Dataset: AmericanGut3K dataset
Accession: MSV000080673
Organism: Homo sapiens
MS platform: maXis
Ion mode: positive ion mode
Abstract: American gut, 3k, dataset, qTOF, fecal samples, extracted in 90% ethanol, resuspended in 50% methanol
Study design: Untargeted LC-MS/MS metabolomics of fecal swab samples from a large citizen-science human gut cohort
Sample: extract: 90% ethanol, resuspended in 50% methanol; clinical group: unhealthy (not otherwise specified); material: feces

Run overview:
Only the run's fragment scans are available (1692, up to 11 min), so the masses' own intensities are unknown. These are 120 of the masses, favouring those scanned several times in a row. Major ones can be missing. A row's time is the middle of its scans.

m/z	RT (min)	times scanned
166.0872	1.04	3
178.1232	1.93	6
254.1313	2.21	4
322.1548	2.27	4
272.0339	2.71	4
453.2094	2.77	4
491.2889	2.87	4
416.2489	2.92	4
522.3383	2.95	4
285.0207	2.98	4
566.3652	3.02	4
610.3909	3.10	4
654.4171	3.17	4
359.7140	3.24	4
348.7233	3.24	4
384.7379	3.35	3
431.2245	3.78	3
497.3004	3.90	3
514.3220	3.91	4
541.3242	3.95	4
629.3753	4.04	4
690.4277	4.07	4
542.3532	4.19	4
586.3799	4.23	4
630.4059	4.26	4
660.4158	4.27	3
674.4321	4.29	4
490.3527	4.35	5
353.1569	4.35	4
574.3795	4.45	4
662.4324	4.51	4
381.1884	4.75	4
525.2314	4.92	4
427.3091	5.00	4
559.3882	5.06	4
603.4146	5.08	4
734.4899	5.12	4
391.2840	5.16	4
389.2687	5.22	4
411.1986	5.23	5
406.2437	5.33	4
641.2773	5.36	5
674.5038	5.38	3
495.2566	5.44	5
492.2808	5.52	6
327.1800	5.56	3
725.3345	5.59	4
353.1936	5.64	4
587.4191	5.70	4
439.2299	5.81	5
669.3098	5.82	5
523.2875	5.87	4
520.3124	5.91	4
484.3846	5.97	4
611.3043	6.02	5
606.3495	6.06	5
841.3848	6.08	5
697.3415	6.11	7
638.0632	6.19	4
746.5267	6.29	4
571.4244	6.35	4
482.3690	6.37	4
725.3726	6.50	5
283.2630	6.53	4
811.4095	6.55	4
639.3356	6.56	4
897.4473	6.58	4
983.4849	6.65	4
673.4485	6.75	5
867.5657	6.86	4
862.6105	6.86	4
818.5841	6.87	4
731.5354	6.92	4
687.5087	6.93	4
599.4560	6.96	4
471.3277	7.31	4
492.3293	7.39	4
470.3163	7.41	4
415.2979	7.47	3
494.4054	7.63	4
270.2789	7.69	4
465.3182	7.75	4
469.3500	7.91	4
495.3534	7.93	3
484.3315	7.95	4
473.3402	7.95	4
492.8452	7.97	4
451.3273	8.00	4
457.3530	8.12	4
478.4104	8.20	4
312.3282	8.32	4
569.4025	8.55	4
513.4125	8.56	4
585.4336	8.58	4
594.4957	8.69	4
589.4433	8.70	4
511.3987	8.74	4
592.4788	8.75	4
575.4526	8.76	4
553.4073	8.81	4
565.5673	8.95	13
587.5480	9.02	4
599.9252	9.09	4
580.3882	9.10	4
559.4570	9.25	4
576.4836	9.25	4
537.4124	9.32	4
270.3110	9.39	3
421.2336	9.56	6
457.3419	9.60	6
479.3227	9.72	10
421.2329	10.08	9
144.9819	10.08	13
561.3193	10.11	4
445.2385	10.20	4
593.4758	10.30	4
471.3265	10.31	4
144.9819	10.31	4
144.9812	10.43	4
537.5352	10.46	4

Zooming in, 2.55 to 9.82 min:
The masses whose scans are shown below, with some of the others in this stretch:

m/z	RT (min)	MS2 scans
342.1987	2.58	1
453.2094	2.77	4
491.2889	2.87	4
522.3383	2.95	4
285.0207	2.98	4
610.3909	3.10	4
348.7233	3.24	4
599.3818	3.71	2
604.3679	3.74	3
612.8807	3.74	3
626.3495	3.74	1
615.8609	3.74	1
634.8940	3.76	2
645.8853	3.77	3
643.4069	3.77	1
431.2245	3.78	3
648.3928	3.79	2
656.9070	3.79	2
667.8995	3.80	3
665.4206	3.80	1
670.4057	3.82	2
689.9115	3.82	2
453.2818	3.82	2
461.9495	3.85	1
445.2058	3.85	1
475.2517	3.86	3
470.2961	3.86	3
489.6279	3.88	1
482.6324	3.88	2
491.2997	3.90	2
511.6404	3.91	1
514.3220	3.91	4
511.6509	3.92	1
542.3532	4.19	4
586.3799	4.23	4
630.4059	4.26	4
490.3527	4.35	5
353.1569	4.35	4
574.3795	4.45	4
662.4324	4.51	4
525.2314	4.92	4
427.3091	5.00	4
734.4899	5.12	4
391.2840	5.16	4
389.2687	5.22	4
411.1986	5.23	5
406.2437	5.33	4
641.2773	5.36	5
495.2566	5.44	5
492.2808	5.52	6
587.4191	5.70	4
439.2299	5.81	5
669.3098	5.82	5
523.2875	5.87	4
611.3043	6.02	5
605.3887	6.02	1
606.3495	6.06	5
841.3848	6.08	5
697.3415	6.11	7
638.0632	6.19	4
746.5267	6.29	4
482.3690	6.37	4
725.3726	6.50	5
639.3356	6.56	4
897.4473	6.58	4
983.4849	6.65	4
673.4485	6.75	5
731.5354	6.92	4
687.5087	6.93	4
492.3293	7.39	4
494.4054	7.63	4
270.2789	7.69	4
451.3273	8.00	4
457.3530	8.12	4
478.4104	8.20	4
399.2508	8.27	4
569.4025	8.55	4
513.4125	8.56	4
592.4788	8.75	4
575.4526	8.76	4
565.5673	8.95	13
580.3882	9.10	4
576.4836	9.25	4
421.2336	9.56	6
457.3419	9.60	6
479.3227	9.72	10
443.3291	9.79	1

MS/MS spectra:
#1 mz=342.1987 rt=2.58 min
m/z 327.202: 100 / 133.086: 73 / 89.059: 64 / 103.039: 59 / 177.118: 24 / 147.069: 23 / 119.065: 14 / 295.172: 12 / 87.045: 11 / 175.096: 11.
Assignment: Low-mass fragments fit 103.039 C4H7O3+, 89.059 C4H9O2+, 87.045 C4H7O2+. Possible markers: 89.059 (polyethylene glycol unit).

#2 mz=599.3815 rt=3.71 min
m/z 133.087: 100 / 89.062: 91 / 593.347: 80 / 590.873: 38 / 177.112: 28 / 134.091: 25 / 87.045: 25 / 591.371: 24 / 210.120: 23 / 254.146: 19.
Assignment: Low-mass fragments fit 87.045 C4H7O2+.

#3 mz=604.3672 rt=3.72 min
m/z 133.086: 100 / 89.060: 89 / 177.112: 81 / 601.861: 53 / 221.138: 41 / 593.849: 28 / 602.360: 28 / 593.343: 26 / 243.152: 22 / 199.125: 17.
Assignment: Tentative composition C30H54NO11+. This scan alone may not settle the call.
Peaks: m/z 221.138 C10H21O5+; m/z 89.060 C4H9O2+

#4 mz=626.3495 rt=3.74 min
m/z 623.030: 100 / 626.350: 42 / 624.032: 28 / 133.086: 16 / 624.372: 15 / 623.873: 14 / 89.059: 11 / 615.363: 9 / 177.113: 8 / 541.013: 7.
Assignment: Tentative composition C30H53NNaO11+. Another ion of the same compound would help confirm this. Much of the strong signal is not assigned to this ion.

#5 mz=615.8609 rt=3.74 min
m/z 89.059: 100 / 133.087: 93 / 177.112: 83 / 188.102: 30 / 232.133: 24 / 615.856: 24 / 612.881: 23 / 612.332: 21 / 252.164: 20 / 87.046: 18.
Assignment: Low-mass fragments fit 89.059 C4H9O2+. Possible markers: 89.059 (polyethylene glycol unit).

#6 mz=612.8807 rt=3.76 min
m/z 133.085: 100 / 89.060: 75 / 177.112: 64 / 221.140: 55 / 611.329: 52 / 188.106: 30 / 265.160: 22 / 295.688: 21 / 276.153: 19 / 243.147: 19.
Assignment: Low-mass fragments fit 89.060 C4H9O2+. Possible markers: 89.060 (polyethylene glycol unit).

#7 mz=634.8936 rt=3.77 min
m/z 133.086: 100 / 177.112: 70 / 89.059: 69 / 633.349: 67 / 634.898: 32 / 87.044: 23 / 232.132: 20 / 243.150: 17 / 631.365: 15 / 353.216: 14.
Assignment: Low-mass fragments fit 89.059 C4H9O2+, 87.044 C4H7O2+. Possible markers: 89.059 (polyethylene glycol unit).

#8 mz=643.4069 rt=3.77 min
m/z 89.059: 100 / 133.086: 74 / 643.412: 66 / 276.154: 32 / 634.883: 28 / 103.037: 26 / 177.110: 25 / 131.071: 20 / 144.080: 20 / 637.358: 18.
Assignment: Low-mass fragments fit 144.080 C10H10N+, 131.071 C6H11O3+, 89.059 C4H9O2+. Possible markers: 89.059 (polyethylene glycol unit).

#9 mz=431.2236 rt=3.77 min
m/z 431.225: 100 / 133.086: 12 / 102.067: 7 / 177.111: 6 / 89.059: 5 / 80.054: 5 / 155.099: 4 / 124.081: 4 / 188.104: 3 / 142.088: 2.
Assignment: Tentative composition C19H36NaO9+. Another ion of the same compound would help confirm this.
Peaks: m/z 431.225 C19H36NaO9+ precursor; m/z 89.059 C4H9O2+

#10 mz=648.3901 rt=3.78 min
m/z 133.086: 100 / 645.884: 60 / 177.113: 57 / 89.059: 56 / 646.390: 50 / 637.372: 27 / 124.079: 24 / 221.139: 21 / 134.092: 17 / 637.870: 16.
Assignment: Low-mass fragments fit 89.059 C4H9O2+. Possible markers: 89.059 (polyethylene glycol unit).

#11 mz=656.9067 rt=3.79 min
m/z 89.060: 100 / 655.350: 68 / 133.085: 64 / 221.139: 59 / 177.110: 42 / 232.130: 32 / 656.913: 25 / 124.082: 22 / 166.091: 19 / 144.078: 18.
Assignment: Low-mass fragments fit 89.060 C4H9O2+. Possible markers: 89.060 (polyethylene glycol unit).

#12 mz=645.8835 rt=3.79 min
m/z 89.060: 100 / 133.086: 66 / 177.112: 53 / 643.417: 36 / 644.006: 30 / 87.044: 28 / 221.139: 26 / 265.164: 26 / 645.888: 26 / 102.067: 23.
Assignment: Low-mass fragments fit 89.060 C4H9O2+, 87.044 C4H7O2+. Possible markers: 89.060 (polyethylene glycol unit).

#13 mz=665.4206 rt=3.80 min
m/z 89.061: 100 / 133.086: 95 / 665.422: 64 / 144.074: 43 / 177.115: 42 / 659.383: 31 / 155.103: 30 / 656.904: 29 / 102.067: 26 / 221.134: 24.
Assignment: Tentative composition C32H66KO11+. This scan alone may not settle the call.

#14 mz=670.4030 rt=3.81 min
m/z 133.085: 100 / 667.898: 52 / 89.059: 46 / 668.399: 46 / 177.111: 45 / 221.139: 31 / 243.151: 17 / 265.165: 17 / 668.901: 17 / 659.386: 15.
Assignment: Tentative composition C31H60NO14+. This scan alone may not settle the call.
Peaks: m/z 265.165 C12H25O6+; m/z 221.139 C10H21O5+; m/z 89.059 C4H9O2+

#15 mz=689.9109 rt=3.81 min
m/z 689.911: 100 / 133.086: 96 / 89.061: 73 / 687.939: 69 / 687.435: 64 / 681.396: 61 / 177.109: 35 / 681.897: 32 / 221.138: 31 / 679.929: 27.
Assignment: No annotation.

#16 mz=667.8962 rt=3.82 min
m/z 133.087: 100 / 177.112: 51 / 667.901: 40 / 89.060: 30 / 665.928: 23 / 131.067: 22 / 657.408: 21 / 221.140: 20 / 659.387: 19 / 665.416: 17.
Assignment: Low-mass fragments fit 89.060 C4H9O2+. Possible markers: 89.060 (polyethylene glycol unit).

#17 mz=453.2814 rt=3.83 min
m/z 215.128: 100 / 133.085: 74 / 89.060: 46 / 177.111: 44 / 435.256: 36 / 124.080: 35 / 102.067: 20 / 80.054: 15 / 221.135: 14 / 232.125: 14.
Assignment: Low-mass fragments fit 89.060 C4H9O2+. Possible markers: 89.060 (polyethylene glycol unit).

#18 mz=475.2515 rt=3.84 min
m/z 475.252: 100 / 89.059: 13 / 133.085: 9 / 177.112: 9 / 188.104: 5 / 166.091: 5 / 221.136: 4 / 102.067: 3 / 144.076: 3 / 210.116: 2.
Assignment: Low-mass fragments fit 144.076 C5H10N3O2+, 89.059 C4H9O2+. Possible markers: 89.059 (polyethylene glycol unit).

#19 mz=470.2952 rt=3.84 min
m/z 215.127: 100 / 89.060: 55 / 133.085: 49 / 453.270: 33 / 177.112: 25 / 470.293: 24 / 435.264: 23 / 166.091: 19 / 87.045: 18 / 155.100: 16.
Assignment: Ion C21H44NO10+, likely [M+NH4]+ of C21H40O10; structure open.
Peaks: m/z 470.293 C21H44NO10+ precursor; m/z 453.270 C21H41O10+; m/z 215.127 C11H19O4+; m/z 89.060 C4H9O2+
Candidates for C21H40O10 [M+NH4]+, with the chance of each: O=C(O)CCCCCCCC(=O)OCCOCCOCCOCCOCCOCCO (in silico) 0.17; not listed 0.83

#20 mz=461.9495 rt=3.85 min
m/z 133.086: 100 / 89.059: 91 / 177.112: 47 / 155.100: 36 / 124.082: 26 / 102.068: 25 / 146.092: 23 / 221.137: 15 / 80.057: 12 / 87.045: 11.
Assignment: Low-mass fragments fit 89.059 C4H9O2+. Possible markers: 89.059 (polyethylene glycol unit).

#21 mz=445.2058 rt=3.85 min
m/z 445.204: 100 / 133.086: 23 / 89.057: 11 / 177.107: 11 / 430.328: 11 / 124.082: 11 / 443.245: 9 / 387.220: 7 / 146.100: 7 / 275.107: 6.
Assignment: Unknown.

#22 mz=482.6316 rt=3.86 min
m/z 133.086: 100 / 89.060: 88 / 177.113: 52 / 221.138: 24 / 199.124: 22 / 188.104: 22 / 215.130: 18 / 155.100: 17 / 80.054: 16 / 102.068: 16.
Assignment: Low-mass fragments fit 89.060 C4H9O2+. Possible markers: 89.060 (polyethylene glycol unit).

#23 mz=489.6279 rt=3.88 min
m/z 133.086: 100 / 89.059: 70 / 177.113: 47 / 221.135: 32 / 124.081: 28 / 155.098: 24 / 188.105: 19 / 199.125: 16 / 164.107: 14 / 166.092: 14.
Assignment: Low-mass fragments fit 164.107 C10H14NO+, 89.059 C4H9O2+. Possible markers: 89.059 (polyethylene glycol unit).

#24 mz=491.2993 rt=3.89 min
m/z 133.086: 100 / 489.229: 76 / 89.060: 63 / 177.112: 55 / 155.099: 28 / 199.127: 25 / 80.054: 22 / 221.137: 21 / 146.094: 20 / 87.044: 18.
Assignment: Tentative composition C28H43O7+. This scan alone may not settle the call.
Peaks: m/z 87.044 C4H7O2+

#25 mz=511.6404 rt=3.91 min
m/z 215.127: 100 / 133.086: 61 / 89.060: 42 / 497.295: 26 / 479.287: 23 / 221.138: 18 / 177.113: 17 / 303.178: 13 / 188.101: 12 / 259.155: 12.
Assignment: Low-mass fragments fit 89.060 C4H9O2+. Possible markers: 89.060 (polyethylene glycol unit).

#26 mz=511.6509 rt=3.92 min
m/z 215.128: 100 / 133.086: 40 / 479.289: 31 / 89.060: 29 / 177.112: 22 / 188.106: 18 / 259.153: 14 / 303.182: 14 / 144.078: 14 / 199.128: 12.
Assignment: Low-mass fragments fit 89.060 C4H9O2+. Possible markers: 89.060 (polyethylene glycol unit).

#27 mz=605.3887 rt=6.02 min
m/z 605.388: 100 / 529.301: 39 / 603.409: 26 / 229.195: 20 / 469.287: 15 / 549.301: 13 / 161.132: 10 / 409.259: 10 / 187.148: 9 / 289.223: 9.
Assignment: Tentative composition C29H58NaO11+. Another ion of the same compound would help confirm this.

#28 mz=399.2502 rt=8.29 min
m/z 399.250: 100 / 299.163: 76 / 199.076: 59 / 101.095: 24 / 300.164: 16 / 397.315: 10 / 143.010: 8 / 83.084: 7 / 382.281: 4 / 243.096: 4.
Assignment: Likely Tri(butoxyethyl)phosphate, CCCCOCCOP(=O)(OCCOCCCC)OCCOCCCC (C18H39O7P, [M+H]+).
Peaks: m/z 399.250 C18H40O7P+ precursor; m/z 299.163 C12H28O6P+; m/z 143.010 C2H8O5P+; m/z 101.095 C6H13O+; m/z 83.084 C6H11+
Candidates for C18H39O7P [M+H]+, with the chance of each: Tri(butoxyethyl)phosphate, CCCCOCCOP(=O)(OCCOCCCC)OCCOCCCC 0.89; tris[2-(2-methylpropoxy)ethyl] phosphate, CC(C)COCCOP(=O)(OCCOCC(C)C)OCCOCC(C)C 0.03; not listed 0.08

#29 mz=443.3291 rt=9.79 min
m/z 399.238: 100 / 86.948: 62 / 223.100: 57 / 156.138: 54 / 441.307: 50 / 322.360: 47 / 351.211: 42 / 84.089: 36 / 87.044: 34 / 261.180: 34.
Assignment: Low-mass fragments fit 156.138 C9H18NO+, 87.044 C4H7O2+.

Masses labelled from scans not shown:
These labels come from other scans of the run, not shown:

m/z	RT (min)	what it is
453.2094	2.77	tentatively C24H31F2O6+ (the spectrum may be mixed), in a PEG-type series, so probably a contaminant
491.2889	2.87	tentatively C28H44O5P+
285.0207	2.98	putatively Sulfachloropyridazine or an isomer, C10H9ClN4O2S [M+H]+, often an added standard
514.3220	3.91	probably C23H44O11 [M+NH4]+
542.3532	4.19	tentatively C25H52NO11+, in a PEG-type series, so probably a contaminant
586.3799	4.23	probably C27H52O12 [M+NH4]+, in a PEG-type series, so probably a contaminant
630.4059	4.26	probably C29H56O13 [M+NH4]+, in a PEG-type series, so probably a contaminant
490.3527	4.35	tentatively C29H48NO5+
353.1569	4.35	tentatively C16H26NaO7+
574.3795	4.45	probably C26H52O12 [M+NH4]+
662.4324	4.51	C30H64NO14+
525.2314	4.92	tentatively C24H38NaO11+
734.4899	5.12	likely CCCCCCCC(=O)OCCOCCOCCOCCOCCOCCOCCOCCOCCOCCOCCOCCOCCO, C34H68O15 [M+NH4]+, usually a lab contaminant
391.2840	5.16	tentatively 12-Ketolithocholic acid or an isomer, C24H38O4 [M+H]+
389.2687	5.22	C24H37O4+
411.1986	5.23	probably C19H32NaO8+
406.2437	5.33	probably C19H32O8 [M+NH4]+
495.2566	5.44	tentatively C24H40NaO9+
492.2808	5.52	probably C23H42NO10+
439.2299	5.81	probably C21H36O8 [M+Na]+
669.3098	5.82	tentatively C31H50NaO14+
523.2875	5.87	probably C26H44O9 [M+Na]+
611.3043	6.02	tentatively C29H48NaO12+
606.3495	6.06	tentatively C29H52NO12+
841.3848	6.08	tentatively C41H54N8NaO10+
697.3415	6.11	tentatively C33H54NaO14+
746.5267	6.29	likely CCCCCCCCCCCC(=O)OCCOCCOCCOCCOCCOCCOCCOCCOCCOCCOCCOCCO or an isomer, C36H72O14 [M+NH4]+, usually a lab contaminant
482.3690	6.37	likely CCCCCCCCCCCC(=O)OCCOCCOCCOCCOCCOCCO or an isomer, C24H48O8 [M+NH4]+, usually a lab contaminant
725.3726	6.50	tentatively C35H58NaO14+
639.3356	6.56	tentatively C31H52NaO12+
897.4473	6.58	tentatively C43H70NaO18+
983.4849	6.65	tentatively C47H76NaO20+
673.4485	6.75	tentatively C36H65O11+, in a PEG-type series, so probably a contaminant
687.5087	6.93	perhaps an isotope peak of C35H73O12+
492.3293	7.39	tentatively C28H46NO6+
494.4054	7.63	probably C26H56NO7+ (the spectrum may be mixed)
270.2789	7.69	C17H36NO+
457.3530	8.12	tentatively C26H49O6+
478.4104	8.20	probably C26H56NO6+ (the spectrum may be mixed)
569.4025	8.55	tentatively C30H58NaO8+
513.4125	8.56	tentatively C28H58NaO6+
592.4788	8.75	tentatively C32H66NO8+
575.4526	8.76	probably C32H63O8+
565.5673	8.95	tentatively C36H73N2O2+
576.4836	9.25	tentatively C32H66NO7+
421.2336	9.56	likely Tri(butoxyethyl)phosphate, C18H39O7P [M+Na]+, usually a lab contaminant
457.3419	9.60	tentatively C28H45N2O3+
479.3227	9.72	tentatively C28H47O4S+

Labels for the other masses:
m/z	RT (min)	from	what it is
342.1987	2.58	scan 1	unlabelled
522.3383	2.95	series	probably a PEG-type polymer or detergent, one of a series with steps of C2H4O
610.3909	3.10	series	probably a PEG-type polymer or detergent, one of a series with steps of C2H4O
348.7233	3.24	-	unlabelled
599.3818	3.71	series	probably a PEG-type polymer or detergent, one of a series with steps of C2H4O
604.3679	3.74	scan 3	tentatively C30H54NO11+, in a PEG-type series, so probably a contaminant
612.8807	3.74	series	probably a PEG-type polymer or detergent, one of a series with steps of C2H4O
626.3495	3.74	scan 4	tentatively C30H53NNaO11+ (the spectrum may be mixed)
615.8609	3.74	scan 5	unlabelled
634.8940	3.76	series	probably a PEG-type polymer or detergent, one of a series with steps of C2H4O
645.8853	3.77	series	probably a PEG-type polymer or detergent, one of a series with steps of C2H4O
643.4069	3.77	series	probably a PEG-type polymer or detergent, one of a series with steps of C2H4O
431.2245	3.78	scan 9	tentatively C19H36NaO9+
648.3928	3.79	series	probably a PEG-type polymer or detergent, one of a series with steps of C2H4O
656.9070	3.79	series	probably a PEG-type polymer or detergent, one of a series with steps of C2H4O
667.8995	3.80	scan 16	unlabelled
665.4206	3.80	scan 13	tentatively C32H66KO11+
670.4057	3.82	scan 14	tentatively C31H60NO14+, in a PEG-type series, so probably a contaminant
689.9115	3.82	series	probably a PEG-type polymer or detergent, one of a series with steps of C2H4O
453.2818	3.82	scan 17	unlabelled
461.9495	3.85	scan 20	unlabelled
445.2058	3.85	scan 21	unlabelled
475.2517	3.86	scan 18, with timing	probably [M+Na]+ of the molecule that gives 470.2961 (C21H40O10)
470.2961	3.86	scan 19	probably C21H40O10 [M+NH4]+
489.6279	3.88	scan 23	unlabelled
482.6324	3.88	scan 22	unlabelled
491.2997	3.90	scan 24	tentatively C28H43O7+, in a PEG-type series, so probably a contaminant
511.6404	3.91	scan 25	unlabelled
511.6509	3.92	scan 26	unlabelled
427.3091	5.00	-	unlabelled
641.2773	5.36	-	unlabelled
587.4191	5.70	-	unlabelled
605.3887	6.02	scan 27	tentatively C29H58NaO11+
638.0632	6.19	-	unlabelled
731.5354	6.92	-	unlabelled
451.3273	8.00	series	probably a PEG-type polymer or detergent, one of a series with steps of C2H4O
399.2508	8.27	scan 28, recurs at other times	likely Tri(butoxyethyl)phosphate, C18H39O7P [M+H]+, usually a lab contaminant (perhaps background, or a peak's tail)
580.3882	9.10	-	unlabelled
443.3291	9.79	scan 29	unlabelled

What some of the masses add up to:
- At 3.86 min, 2 masses probably come from one molecule, C21H40O10: 470.2961 [M+NH4]+ and 475.2517 [M+Na]+.